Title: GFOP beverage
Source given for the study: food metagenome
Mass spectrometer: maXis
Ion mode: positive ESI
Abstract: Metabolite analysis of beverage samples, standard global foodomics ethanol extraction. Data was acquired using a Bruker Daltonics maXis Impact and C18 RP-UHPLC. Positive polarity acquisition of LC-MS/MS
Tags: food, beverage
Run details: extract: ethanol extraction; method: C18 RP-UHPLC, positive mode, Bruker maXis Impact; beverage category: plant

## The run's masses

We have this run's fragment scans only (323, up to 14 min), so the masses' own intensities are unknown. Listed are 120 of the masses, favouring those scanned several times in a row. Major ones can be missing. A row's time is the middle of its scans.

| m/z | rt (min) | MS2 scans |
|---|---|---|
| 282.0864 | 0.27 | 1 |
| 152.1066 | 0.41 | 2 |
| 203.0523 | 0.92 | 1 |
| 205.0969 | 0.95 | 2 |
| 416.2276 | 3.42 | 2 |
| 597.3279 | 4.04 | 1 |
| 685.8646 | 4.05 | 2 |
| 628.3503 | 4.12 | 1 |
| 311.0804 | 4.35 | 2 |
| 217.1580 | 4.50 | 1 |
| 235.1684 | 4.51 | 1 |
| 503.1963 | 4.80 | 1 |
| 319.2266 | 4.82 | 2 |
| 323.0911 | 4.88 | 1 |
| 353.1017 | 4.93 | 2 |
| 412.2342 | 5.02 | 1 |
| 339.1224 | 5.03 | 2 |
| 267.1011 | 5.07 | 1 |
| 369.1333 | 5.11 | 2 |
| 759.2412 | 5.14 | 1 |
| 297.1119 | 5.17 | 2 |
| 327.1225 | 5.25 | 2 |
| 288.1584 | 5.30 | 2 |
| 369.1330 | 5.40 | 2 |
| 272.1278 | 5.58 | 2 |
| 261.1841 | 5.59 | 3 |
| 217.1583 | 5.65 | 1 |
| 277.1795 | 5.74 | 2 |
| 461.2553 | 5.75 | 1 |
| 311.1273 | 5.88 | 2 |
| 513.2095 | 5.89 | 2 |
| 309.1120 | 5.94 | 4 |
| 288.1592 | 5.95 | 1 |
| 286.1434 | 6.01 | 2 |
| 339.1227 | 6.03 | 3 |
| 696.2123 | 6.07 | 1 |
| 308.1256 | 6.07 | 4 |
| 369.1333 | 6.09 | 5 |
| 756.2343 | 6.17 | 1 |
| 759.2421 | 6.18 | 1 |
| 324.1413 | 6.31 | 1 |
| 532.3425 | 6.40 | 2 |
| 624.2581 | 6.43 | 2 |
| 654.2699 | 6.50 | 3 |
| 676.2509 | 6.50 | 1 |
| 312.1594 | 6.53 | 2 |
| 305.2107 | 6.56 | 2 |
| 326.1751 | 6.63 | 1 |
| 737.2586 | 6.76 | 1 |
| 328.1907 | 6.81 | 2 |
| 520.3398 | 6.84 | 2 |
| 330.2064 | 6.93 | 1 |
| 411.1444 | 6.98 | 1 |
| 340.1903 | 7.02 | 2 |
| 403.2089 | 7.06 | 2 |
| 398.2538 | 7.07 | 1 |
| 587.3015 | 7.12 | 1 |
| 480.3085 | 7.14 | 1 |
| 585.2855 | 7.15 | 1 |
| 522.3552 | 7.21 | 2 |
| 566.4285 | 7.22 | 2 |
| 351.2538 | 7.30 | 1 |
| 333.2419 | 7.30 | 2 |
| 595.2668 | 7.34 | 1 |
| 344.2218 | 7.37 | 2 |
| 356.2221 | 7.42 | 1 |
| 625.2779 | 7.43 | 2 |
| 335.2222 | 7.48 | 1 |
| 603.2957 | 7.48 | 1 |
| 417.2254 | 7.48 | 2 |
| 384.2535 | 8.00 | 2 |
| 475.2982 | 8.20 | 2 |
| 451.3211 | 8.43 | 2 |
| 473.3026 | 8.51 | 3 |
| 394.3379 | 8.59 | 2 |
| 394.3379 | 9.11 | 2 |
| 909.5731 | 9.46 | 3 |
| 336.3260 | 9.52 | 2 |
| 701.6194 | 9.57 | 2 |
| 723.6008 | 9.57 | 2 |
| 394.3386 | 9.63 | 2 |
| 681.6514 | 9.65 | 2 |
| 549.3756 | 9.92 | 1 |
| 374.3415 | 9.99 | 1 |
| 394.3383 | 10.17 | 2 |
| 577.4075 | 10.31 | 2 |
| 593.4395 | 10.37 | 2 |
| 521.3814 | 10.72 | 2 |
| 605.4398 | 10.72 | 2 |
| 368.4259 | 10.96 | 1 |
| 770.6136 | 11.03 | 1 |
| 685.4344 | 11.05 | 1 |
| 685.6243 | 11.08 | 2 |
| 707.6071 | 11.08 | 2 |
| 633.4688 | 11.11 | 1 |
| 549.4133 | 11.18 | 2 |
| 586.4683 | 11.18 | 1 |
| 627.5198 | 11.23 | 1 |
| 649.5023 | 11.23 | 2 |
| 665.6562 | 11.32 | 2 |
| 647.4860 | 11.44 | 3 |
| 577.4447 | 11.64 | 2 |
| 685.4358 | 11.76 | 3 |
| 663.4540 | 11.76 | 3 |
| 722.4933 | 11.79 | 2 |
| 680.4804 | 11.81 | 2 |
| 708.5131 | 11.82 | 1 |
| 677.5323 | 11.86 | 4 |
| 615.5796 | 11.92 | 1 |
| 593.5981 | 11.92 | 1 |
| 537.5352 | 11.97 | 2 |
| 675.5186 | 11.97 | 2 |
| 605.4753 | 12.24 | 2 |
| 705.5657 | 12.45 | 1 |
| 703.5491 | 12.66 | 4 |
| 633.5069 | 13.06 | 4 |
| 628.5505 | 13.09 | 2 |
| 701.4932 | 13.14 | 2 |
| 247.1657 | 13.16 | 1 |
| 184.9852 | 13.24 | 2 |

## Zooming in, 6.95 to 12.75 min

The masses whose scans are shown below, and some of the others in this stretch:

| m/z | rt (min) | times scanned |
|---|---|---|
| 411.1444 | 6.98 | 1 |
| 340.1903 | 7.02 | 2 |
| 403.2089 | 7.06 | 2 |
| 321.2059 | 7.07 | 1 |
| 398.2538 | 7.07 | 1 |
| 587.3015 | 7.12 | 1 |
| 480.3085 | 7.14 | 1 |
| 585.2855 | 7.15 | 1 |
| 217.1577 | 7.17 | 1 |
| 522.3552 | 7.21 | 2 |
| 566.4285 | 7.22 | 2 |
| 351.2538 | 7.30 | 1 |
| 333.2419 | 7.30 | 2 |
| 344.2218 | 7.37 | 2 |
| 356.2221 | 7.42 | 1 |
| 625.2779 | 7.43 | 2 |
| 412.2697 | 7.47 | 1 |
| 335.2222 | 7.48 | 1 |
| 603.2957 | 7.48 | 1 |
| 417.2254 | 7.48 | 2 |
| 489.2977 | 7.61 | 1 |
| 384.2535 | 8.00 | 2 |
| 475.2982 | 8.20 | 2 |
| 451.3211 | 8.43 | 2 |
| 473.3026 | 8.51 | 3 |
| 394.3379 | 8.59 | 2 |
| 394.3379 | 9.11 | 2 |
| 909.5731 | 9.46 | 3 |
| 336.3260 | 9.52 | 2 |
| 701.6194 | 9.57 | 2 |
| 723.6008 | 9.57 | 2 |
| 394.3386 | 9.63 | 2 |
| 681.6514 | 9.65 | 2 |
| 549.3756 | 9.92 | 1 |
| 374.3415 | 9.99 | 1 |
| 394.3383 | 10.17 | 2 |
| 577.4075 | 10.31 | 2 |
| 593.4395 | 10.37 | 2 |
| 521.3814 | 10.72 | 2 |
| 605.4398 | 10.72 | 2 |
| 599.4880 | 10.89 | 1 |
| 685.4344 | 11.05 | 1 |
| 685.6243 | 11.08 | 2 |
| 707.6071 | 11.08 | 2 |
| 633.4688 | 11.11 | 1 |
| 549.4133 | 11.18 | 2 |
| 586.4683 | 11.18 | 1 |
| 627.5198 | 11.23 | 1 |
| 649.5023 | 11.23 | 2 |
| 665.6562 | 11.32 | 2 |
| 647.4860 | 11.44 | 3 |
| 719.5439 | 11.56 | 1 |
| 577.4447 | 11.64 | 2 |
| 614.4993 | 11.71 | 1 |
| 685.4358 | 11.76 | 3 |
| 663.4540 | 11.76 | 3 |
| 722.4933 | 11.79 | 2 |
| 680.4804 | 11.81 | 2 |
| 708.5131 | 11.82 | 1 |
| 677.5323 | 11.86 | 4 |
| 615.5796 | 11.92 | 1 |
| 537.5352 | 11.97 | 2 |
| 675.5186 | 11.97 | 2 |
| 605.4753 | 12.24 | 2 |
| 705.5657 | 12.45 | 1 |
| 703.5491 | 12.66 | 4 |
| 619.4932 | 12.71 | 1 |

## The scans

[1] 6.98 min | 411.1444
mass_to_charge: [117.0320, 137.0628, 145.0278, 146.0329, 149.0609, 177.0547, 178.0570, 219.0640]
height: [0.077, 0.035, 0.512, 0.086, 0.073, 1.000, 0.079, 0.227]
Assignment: Likely formula C23H22O7 ([M+H]+, ion C23H23O7+).
Assigned peaks:
- 219.0640 C12H11O4+
- 177.0547 C10H9O3+
- 145.0278 C9H5O2+
Chance of each structure for C23H22O7 [M+H]+:
- COc1cc(C=CC(=O)CC(=O)C=Cc2ccc(OC(C)=O)c(OC)c2)ccc1O (0.28)
- COc1cc(C=CC(=O)CC(=O)C=Cc2ccc(O)c(OCC(C)=O)c2)ccc1O (0.05)
- COc1cc(C=CC(=O)C(C(C)=O)C(=O)C=Cc2ccc(O)c(OC)c2)ccc1O (0.04)
- other (0.63)

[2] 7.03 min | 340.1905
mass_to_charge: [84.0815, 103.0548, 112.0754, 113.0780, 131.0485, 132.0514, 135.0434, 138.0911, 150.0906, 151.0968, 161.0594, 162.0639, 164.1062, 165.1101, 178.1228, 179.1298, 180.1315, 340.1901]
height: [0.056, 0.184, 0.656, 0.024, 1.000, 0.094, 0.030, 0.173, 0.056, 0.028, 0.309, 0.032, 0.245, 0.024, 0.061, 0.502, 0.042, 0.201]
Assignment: Composition C21H26NO3+; not identified further. Likely class: Benzodioxoles.
Assigned peaks:
- 340.1901 C21H26NO3+ (precursor)
- 179.1298 C11H17NO+•
- 178.1228 C11H16NO+
- 164.1062 C10H14NO+
- 161.0594 C10H9O2+
- 150.0906 C9H12NO+
- 138.0911 C8H12NO+
- 131.0485 C9H7O+
- 112.0754 C6H10NO+
- 103.0548 C8H7+
- 84.0815 C5H10N+

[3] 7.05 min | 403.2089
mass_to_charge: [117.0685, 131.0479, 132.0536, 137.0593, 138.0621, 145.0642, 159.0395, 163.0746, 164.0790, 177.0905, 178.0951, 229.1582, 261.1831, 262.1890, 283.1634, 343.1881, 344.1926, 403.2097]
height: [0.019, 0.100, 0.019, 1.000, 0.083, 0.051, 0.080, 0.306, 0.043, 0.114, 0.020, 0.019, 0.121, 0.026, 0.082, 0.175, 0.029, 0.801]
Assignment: Likely Diacetoxy-6-gingerdiol, CCCCCC(CC(CCc1ccc(O)c(OC)c1)OC(C)=O)OC(C)=O or a close isomer (C21H32O6, [M+Na]+). Likely class: Fatty Acyls.
Assigned peaks:
- 403.2097 C21H32NaO6+ (precursor)
- 343.1881 C19H28NaO4+
- 177.0905 C11H13O2+
- 163.0746 C10H11O2+
- 145.0642 C10H9O+
- 137.0593 C8H9O2+
- 131.0479 C9H7O+

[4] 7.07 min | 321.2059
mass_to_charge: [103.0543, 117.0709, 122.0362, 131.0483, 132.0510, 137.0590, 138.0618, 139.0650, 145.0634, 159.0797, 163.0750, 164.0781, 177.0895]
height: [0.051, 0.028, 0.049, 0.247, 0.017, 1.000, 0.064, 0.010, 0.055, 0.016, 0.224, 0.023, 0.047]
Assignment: Composition C19H29O4+; not identified further.
Assigned peaks:
- 177.0895 C11H13O2+
- 163.0750 C10H11O2+
- 137.0590 C8H9O2+
- 131.0483 C9H7O+
- 103.0543 C8H7+

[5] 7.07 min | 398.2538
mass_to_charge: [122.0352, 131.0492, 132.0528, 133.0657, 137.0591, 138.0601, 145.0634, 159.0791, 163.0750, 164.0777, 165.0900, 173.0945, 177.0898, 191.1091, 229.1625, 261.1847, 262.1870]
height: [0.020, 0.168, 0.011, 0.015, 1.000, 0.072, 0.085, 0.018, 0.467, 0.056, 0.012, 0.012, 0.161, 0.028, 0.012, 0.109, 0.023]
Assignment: Comes out with scan 3, and the two masses fit one molecule, C21H32O6, as [M+Na]+ there and [M+NH4]+ here. Tentatively Diacetoxy-6-gingerdiol, CCCCCC(CC(CCc1ccc(O)c(OC)c1)OC(C)=O)OC(C)=O or a related isomer (C21H32O6, [M+NH4]+). Likely class: Fatty Acyls.
Assigned peaks:
- 261.1847 C17H25O2+
- 177.0898 C11H13O2+
- 163.0750 C10H11O2+
- 145.0634 C10H9O+
- 137.0591 C8H9O2+
- 131.0492 C9H7O+

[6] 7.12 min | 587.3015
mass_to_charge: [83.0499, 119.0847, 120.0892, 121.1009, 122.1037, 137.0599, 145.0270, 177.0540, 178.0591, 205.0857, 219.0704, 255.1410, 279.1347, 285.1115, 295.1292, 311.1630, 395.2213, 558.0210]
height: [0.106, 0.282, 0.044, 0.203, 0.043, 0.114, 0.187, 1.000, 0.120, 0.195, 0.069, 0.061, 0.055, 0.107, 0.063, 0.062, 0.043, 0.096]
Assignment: Composition C36H43O7+; not identified further. Likely class: Diarylheptanoids.
Assigned peaks:
- 395.2213 C25H31O4+
- 311.1630 C20H23O3+
- 285.1115 C17H17O4+
- 205.0857 C12H13O3+
- 177.0540 C10H9O3+
- 137.0599 C8H9O2+
- 121.1009 C9H13+
- 119.0847 C9H11+

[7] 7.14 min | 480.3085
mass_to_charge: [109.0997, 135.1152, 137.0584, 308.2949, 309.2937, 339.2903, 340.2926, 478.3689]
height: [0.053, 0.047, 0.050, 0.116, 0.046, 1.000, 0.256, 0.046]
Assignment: Level 3: LPE 18:1 | C23H46NO7P | [M+H]+.
Assigned peaks:
- 339.2903 C21H39O3+
- 308.2949 C20H38NO+
- 137.0584 C8H9O2+

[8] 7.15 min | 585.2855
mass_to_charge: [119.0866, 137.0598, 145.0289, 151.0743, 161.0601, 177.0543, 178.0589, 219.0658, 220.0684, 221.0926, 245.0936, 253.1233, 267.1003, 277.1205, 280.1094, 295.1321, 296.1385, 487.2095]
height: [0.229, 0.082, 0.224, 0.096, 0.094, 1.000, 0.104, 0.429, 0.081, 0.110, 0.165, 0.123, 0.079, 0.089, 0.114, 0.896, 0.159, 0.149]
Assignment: Likely formula C36H40O7 ([M+H]+, ion C36H41O7+). Likely class: Diarylheptanoids.
Assigned peaks:
- 487.2095 C30H31O6+
- 296.1385 C19H20O3+•
- 295.1321 C19H19O3+
- 280.1094 C18H16O3+•
- 277.1205 C19H17O2+
- 267.1003 C17H15O3+
- 219.0658 C12H11O4+
- 177.0543 C10H9O3+
- 161.0601 C10H9O2+
- 151.0743 C9H11O2+
- 145.0289 C9H5O2+
- 137.0598 C8H9O2+

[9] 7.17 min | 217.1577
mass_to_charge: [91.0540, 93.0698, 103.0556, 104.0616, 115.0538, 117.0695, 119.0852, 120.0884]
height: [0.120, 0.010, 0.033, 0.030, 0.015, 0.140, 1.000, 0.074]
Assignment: Tentatively ar-Turmerone, CC(C)=CC(=O)CC(C)c1ccc(C)cc1 or a related isomer (C15H20O, [M+H]+). Likely class: Prenol lipids.
Assigned peaks:
- 119.0852 C9H11+
- 117.0695 C9H9+
- 91.0540 C7H7+
Chance of each structure for C15H20O [M+H]+:
- ar-Turmerone, CC(C)=CC(=O)CC(C)c1ccc(C)cc1 (0.47)
- other (0.53)

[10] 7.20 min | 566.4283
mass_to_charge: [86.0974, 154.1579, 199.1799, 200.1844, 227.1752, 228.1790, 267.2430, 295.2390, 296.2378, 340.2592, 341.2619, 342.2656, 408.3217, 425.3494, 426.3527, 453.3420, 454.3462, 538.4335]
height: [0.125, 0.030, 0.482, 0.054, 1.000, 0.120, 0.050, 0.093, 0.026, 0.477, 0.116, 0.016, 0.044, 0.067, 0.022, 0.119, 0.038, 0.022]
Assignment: Likely formula C30H55N5O5 ([M+H]+, ion C30H56N5O5+). Likely class: Carboxylic acids and derivatives.
Assigned peaks:
- 453.3420 C24H45N4O4+
- 408.3217 C23H42N3O3+
- 340.2592 C18H34N3O3+
- 267.2430 C16H31N2O+
- 227.1752 C12H23N2O2+
- 199.1799 C11H23N2O+
Chance of each structure for C30H55N5O5 [M+H]+:
- CC(C)CC1NC(=O)C(CC(C)C)NC(=O)C(CC(C)C)NC(=O)C(CC(C)C)NC(=O)C(CC(C)C)NC1=O (0.19)
- Viscumamide, CCC(C)C1NC(=O)C(CC(C)C)NC(=O)C(C(C)CC)NC(=O)C(CC(C)C)NC(=O)C(CC(C)C)NC1=O (0.13)
- Clavatustide C, CCC(C)C1NC(=O)C(CC(C)C)NC(=O)C(CC(C)C)NC(=O)C(CC(C)C)NC(=O)C(C(C)CC)NC1=O (0.07)
- Cyclo-(L-Ile-Leu-Leu-Leu-Leu), CCC(C)C1NC(=O)C(CC(C)C)NC(=O)C(CC(C)C)NC(=O)C(CC(C)C)NC(=O)C(CC(C)C)NC1=O (0.07)
- other (0.54)

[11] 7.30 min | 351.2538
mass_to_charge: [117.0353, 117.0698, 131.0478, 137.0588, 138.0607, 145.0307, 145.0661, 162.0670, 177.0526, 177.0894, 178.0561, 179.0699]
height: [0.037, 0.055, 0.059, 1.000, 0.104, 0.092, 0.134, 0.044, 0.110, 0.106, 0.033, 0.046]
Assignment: By mass alone: 117.0698 C9H9+. Candidate ion formulas, none certain: C21H35O4+ 0.41. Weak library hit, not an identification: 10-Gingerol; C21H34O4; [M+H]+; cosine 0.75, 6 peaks.

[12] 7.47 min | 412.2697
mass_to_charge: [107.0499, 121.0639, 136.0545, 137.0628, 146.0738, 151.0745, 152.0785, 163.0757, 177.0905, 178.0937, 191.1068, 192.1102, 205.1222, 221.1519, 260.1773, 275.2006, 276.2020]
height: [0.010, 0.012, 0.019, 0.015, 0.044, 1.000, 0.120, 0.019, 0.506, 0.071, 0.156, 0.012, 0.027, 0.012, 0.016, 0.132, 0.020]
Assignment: Likely CCCCCC(CC(CCc1ccc(OC)c(OC)c1)OC(C)=O)OC(C)=O or a close isomer (C22H34O6, [M+NH4]+). Likely class: Fatty Acyls.
Assigned peaks:
- 275.2006 C18H27O2+
- 191.1068 C12H15O2+
- 177.0905 C11H13O2+
- 151.0745 C9H11O2+

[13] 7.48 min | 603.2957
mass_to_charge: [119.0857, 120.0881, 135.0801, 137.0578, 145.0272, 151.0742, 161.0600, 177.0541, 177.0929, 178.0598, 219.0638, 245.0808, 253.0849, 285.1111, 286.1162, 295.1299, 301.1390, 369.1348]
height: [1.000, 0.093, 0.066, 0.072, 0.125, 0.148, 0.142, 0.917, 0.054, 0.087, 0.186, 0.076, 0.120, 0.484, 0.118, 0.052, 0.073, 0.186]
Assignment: Tentatively Bisabolocurcumin Ether, COc1cc(C=CC(=O)C=C(O)C=Cc2ccc(OC3C=C(C)C(O)CC3C(C)CC(=O)C=C(C)C)c(OC)c2)ccc1O or a related isomer (C36H42O8, [M+H]+). Likely class: Diarylheptanoids.
Assigned peaks:
- 285.1111 C17H17O4+
- 253.0849 C16H13O3+
- 245.0808 C14H13O4+
- 219.0638 C12H11O4+
- 177.0541 C10H9O3+
- 161.0600 C10H9O2+
- 151.0742 C9H11O2+
- 145.0272 C9H5O2+
- 135.0801 C9H11O+
- 119.0857 C9H11+
Chance of each structure for C36H42O8 [M+H]+:
- Bisabolocurcumin Ether, COc1cc(C=CC(=O)C=C(O)C=Cc2ccc(OC3C=C(C)C(O)CC3C(C)CC(=O)C=C(C)C)c(OC)c2)ccc1O (0.26)
- Terpecurcumin d, COc1cc(C=CC(=O)C=C(O)C=Cc2ccc(OC3CC(C(C)CC(=O)C=C(C)C)C=CC3(C)O)c(OC)c2)ccc1O (0.12)
- Terpecurcumin f, COc1cc(C=CC(=O)C=C(O)C=Cc2ccc(OC3(C)C=CC(C(C)CC(=O)C=C(C)C)CC3O)c(OC)c2)ccc1O (0.06)
- other (0.56)

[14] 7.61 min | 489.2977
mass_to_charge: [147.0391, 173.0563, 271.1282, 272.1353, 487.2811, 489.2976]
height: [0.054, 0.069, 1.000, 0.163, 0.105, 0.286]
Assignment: Likely formula C30H42O4 ([M+Na]+, ion C30H42NaO4+).
Assigned peaks:
- 489.2976 C30H42NaO4+ (precursor)
- 271.1282 C15H20NaO3+
- 173.0563 C9H10NaO2+

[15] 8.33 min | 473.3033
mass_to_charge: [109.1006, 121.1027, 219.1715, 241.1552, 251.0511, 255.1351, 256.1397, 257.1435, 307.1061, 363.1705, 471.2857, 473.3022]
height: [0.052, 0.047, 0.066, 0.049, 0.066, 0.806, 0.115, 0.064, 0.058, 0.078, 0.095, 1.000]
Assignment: Ion formula probably C30H42NaO3+.
Assigned peaks:
- 473.3022 C30H42NaO3+ (precursor)
- 255.1351 C15H20NaO2+
- 241.1552 C15H22NaO+
- 219.1715 C13H24NaO+
- 109.1006 C8H13+

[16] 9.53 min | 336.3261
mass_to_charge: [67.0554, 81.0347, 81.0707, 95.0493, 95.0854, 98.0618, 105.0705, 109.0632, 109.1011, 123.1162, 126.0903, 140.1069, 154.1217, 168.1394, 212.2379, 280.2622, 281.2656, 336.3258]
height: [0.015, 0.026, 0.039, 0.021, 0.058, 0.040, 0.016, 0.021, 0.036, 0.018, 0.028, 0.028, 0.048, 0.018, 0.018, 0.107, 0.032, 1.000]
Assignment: Probably FA 18:2 amide of isobutylamine, C22H41NO, as [M+H]+.
Assigned peaks:
- 336.3258 C22H42NO+ (precursor)
- 280.2622 C18H34NO+
- 212.2379 C14H30N+
- 154.1217 C9H16NO+
- 140.1069 C8H14NO+
- 126.0903 C7H12NO+
- 123.1162 C9H15+
- 109.1011 C8H13+
- 105.0705 C8H9+
- 95.0854 C7H11+
- 95.0493 C6H7O+

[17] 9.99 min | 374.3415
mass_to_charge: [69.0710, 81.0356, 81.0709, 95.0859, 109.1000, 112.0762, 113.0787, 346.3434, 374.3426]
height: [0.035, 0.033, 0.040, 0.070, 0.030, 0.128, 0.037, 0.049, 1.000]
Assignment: Ion formula probably C25H44NO+.
Assigned peaks:
- 374.3426 C25H44NO+ (precursor)
- 112.0762 C6H10NO+
- 109.1000 C8H13+
- 95.0859 C7H11+

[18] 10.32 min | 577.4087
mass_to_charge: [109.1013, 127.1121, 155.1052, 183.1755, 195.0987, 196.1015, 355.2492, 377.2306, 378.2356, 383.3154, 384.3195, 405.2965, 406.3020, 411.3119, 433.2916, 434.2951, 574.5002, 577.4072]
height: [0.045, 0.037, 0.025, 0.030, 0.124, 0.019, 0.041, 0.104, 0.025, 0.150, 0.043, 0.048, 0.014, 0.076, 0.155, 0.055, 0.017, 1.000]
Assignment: By mass alone: 127.1121 C8H15O+, 109.1013 C8H13+. Formula: undetermined. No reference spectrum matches.

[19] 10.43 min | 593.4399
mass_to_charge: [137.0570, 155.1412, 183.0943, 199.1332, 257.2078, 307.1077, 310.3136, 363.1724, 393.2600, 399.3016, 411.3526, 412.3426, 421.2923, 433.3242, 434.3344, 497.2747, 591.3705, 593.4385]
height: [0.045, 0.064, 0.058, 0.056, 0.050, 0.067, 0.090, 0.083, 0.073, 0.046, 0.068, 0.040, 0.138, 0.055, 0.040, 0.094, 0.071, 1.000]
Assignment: Composition C33H62NaO7+; not identified further. A better scan would help confirm this.

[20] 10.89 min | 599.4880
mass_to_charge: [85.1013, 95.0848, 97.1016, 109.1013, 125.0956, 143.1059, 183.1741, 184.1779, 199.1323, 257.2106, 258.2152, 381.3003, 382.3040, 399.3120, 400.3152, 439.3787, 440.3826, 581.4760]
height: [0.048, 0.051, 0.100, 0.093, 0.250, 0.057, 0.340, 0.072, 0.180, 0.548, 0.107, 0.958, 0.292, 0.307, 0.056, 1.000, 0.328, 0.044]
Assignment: Ion formula probably C35H67O7+.
Assigned peaks:
- 581.4760 C35H65O6+
- 439.3787 C27H51O4+
- 381.3003 C23H41O4+
- 257.2106 C15H29O3+
- 199.1323 C11H19O3+
- 183.1741 C12H23O+
- 143.1059 C8H15O2+
- 125.0956 C8H13O+
- 109.1013 C8H13+
- 97.1016 C7H13+
- 95.0848 C7H11+
- 85.1013 C6H13+

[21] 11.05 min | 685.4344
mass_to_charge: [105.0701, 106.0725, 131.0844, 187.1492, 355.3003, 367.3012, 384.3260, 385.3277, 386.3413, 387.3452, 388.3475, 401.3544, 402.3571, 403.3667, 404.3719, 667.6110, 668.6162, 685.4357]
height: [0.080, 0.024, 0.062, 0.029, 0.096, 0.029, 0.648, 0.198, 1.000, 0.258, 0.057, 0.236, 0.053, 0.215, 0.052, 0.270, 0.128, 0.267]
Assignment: By mass alone: 131.0844 C10H11+, 105.0701 C8H9+. Formula: undetermined. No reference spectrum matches.

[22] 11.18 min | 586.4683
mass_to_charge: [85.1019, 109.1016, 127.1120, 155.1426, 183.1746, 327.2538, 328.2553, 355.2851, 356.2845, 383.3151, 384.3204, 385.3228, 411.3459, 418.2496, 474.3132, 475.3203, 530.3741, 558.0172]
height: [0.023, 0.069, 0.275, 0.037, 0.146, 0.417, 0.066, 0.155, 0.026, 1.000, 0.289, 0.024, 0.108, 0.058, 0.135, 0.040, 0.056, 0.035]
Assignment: Candidate ion formulas, none certain: C33H64NO7+ 0.67. Under C33H64NO7+: assigned product ions: 411.3459 C25H47O4+, 383.3151 C23H43O4+, 355.2851 C21H39O4+, 327.2538 C19H35O4+, 183.1746 C12H23O+, 127.1120 C8H15O+, 109.1016 C8H13+. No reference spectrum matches.

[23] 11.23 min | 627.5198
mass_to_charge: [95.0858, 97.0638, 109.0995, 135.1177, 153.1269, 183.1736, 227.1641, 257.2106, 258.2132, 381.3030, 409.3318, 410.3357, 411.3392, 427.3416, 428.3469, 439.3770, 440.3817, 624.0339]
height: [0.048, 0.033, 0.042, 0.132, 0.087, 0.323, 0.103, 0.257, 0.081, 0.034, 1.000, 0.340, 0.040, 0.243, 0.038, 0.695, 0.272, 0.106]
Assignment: Ion formula probably C37H71O7+.
Assigned peaks:
- 439.3770 C27H51O4+
- 427.3416 C25H47O5+
- 409.3318 C25H45O4+
- 257.2106 C15H29O3+
- 227.1641 C13H23O3+
- 183.1736 C12H23O+
- 153.1269 C10H17O+
- 95.0858 C7H11+

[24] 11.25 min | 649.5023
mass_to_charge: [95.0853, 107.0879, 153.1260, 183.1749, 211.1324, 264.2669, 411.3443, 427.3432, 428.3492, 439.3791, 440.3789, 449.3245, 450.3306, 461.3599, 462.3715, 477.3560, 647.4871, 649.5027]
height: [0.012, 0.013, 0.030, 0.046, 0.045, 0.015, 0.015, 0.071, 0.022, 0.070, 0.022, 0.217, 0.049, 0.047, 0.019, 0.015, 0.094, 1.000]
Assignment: Ion formula probably C37H70NaO7+.
Assigned peaks:
- 649.5027 C37H70NaO7+ (precursor)
- 477.3560 C27H50NaO5+
- 461.3599 C27H50NaO4+
- 449.3245 C25H46NaO5+
- 439.3791 C27H51O4+
- 211.1324 C12H19O3+
- 183.1749 C12H23O+
- 153.1260 C10H17O+
- 95.0853 C7H11+

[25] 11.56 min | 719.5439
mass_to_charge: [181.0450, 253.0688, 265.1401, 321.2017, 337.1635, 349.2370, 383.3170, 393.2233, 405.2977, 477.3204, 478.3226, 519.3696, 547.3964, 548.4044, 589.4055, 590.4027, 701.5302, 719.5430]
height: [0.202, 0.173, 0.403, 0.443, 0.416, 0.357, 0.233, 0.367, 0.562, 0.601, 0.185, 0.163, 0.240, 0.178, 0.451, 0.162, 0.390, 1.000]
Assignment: Mass differences fit H2O to 701.5302. Formula: undetermined. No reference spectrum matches.

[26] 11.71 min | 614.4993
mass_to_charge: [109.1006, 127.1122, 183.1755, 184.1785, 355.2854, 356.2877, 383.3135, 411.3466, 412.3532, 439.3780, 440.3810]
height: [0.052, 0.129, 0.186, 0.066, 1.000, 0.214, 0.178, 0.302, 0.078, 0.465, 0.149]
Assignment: By mass alone: 127.1122 C8H15O+, 109.1006 C8H13+. Formula: undetermined. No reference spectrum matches.

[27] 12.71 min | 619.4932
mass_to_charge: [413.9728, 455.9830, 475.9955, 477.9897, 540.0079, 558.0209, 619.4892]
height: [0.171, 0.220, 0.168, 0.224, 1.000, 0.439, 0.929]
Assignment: Composition C36H68NaO6+; not identified further. A better scan would help confirm this. Much of the strong signal is not assigned to this ion.

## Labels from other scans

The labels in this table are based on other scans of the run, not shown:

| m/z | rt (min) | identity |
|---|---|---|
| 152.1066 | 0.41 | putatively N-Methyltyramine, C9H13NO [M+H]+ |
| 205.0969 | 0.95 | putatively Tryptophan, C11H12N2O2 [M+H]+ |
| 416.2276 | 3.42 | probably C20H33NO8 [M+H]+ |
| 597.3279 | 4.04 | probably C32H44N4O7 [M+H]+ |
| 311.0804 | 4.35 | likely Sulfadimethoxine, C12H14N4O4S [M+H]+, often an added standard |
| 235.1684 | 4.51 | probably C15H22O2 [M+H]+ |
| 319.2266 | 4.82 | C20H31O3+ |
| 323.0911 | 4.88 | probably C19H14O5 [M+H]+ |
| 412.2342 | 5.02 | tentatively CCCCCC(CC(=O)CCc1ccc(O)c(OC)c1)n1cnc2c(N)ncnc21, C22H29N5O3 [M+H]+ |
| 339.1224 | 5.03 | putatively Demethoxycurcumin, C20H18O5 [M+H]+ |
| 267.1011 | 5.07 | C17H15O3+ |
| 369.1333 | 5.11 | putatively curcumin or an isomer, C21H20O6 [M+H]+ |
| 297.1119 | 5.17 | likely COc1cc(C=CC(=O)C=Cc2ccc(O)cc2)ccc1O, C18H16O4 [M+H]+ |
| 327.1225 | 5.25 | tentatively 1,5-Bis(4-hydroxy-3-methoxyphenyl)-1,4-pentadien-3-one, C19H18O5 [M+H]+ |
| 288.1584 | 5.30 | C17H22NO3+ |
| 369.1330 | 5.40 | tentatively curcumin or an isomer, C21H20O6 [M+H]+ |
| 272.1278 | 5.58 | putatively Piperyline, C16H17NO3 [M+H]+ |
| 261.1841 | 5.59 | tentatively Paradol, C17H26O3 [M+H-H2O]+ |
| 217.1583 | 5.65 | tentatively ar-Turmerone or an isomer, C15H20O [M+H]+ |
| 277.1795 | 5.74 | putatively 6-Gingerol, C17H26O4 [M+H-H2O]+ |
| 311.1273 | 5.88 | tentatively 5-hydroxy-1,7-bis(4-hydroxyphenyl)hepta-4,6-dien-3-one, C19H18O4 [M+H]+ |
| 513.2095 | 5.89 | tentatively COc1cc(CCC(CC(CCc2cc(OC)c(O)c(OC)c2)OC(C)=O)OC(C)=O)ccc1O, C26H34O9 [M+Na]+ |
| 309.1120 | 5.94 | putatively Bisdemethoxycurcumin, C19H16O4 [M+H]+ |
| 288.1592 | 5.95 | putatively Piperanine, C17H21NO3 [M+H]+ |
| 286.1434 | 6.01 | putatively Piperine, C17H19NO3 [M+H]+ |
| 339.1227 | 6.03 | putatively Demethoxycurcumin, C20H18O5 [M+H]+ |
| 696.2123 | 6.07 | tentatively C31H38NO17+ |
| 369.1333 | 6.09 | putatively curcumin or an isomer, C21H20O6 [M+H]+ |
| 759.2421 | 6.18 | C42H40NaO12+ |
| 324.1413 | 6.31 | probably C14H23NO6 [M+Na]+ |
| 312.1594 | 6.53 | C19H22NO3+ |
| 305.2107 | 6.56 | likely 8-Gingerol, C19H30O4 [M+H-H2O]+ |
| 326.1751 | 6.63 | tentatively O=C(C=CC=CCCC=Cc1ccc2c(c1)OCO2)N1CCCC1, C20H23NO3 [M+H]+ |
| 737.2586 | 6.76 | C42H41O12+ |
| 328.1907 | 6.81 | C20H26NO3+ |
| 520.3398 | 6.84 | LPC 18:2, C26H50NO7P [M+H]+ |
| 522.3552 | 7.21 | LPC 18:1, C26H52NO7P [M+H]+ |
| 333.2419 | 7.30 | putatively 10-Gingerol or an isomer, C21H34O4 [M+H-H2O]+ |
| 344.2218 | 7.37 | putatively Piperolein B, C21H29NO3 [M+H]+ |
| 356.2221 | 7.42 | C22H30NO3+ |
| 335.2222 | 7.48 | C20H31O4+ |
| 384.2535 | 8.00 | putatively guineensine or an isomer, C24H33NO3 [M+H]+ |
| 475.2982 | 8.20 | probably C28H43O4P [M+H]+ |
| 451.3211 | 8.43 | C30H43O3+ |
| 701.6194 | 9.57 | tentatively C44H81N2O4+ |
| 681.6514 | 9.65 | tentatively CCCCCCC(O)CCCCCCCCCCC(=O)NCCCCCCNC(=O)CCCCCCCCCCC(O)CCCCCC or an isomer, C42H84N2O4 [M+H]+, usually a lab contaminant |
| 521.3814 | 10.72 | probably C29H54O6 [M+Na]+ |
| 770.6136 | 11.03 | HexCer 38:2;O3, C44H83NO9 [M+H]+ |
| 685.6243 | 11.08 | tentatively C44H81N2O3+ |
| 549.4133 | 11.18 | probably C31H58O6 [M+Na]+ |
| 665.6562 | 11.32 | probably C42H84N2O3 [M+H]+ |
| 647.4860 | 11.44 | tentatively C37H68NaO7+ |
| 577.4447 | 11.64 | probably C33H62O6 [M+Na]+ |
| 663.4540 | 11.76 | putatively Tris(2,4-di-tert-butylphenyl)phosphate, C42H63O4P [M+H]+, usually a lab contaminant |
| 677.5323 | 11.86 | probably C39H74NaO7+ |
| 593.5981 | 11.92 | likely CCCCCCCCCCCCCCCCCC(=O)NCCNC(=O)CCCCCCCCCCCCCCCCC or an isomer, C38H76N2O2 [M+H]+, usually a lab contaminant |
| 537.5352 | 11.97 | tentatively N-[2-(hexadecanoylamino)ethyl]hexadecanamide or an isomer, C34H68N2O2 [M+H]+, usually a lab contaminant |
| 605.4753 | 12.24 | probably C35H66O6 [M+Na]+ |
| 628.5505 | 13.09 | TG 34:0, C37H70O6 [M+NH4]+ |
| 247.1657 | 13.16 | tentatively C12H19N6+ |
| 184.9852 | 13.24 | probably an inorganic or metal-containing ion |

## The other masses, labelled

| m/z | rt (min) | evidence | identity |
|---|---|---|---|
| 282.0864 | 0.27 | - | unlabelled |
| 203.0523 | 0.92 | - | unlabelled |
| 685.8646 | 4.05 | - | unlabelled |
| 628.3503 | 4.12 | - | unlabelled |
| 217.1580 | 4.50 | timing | probably [M+H-H2O]+ of the molecule that gives 235.1684 (C15H22O2) |
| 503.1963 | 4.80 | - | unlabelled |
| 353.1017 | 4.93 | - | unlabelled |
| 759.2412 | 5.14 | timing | probably [2M+Na]+ of the molecule that gives 369.1333 (putatively curcumin or an isomer) |
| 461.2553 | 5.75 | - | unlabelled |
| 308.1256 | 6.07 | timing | probably [M+Na]+ of the molecule that gives 286.1434 (putatively Piperine) |
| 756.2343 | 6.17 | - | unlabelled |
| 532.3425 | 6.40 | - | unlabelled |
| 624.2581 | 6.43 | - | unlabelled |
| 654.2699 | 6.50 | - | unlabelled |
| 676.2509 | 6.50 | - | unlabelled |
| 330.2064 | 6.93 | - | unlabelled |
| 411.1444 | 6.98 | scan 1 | probably C23H22O7 [M+H]+ |
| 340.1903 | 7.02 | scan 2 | C21H26NO3+ |
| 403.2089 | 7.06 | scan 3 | likely Diacetoxy-6-gingerdiol or an isomer, C21H32O6 [M+Na]+ |
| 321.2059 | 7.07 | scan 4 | C19H29O4+ |
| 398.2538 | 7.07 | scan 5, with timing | probably [M+NH4]+ of the molecule that gives 403.2089 (likely Diacetoxy-6-gingerdiol or an isomer) |
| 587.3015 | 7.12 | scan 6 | C36H43O7+ |
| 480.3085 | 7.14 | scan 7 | LPE 18:1, C23H46NO7P [M+H]+ |
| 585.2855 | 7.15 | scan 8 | probably C36H40O7 [M+H]+ |
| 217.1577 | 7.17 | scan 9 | tentatively ar-Turmerone or an isomer, C15H20O [M+H]+ |
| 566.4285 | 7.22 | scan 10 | probably C30H55N5O5 [M+H]+ |
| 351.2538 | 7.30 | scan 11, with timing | probably [M+H]+ of the molecule that gives 333.2419 (putatively 10-Gingerol or an isomer) |
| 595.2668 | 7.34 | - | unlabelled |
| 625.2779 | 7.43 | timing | probably [M+Na]+ of the molecule that gives 603.2957 (tentatively Bisabolocurcumin Ether or an isomer) |
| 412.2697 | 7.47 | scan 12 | likely CCCCCC(CC(CCc1ccc(OC)c(OC)c1)OC(C)=O)OC(C)=O or an isomer, C22H34O6 [M+NH4]+ |
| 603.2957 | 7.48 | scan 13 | tentatively Bisabolocurcumin Ether or an isomer, C36H42O8 [M+H]+ |
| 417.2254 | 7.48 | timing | probably [M+Na]+ of the molecule that gives 412.2697 (likely CCCCCC(CC(CCc1ccc(OC)c(OC)c1)OC(C)=O)OC(C)=O or an isomer) |
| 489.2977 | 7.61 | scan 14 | probably C30H42O4 [M+Na]+ |
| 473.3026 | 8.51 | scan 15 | tentatively C30H42NaO3+ |
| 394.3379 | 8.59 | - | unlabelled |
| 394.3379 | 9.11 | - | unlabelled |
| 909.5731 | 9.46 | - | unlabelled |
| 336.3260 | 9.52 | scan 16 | likely FA 18:2 amide of isobutylamine, C22H41NO [M+H]+ |
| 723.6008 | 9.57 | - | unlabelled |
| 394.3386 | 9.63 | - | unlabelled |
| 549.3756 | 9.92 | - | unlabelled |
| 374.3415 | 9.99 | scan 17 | tentatively C25H44NO+ |
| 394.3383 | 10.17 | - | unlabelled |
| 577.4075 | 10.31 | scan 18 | unlabelled |
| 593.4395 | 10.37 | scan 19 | probably C33H62NaO7+ |
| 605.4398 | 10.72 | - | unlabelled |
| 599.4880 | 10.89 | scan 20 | tentatively C35H67O7+ |
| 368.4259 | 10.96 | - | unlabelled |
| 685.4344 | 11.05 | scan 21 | unlabelled |
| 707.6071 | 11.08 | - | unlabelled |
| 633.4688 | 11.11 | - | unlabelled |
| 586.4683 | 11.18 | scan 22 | unlabelled |
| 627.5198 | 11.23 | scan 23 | tentatively C37H71O7+ |
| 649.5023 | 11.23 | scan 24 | tentatively C37H70NaO7+ |
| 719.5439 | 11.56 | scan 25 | unlabelled |
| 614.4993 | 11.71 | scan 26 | unlabelled |
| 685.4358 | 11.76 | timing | probably [M+Na]+ of the molecule that gives 663.4540 (putatively Tris(2,4-di-tert-butylphenyl)phosphate), usually a lab contaminant |
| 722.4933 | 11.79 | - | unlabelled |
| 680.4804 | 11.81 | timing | probably [M+NH4]+ of the molecule that gives 663.4540 (putatively Tris(2,4-di-tert-butylphenyl)phosphate), usually a lab contaminant |
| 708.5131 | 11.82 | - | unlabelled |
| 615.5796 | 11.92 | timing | probably [M+Na]+ of the molecule that gives 593.5981 (C38H76N2O2), usually a lab contaminant |
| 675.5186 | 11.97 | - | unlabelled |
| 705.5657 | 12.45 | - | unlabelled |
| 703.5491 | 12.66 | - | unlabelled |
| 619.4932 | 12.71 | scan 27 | probably C36H68NaO6+ (the spectrum may be mixed) |
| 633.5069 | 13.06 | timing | probably [M+Na]+ of the molecule that gives 628.5505 (TG 34:0) |
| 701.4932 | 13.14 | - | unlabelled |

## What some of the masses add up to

- At 4.51 min, 2 masses probably come from one molecule, C15H22O2: 235.1684 [M+H]+ and 217.1580 [M+H-H2O]+.
- At 5.11 min, 2 masses probably come from one molecule, putatively curcumin or an isomer (C21H20O6): 369.1333 [M+H]+ and 759.2412 [2M+Na]+.
- At 6.01 min, 2 masses probably come from one molecule, putatively Piperine (C17H19NO3): 286.1434 [M+H]+ and 308.1256 [M+Na]+.
- At 7.06 min, 2 masses probably come from one molecule, likely Diacetoxy-6-gingerdiol or an isomer (C21H32O6): 403.2089 [M+Na]+ and 398.2538 [M+NH4]+.
- At 7.30 min, 2 masses probably come from one molecule, putatively 10-Gingerol or an isomer (C21H34O4): 333.2419 [M+H-H2O]+ and 351.2538 [M+H]+.
- At 7.47 min, 2 masses probably come from one molecule, likely CCCCCC(CC(CCc1ccc(OC)c(OC)c1)OC(C)=O)OC(C)=O or an isomer (C22H34O6): 412.2697 [M+NH4]+ and 417.2254 [M+Na]+.
- At 7.48 min, 2 masses probably come from one molecule, tentatively Bisabolocurcumin Ether or an isomer (C36H42O8): 603.2957 [M+H]+ and 625.2779 [M+Na]+.
- At 11.76 min, 3 masses probably come from one molecule, putatively Tris(2,4-di-tert-butylphenyl)phosphate (C42H63O4P), usually a lab contaminant: 663.4540 [M+H]+, 685.4358 [M+Na]+ and 680.4804 [M+NH4]+.
- At 11.92 min, 2 masses probably come from one molecule, likely CCCCCCCCCCCCCCCCCC(=O)NCCNC(=O)CCCCCCCCCCCCCCCCC or an isomer (C38H76N2O2), usually a lab contaminant: 593.5981 [M+H]+ and 615.5796 [M+Na]+.
- At 13.09 min, 2 masses probably come from one molecule, TG 34:0 (C37H70O6): 628.5505 [M+NH4]+ and 633.5069 [M+Na]+.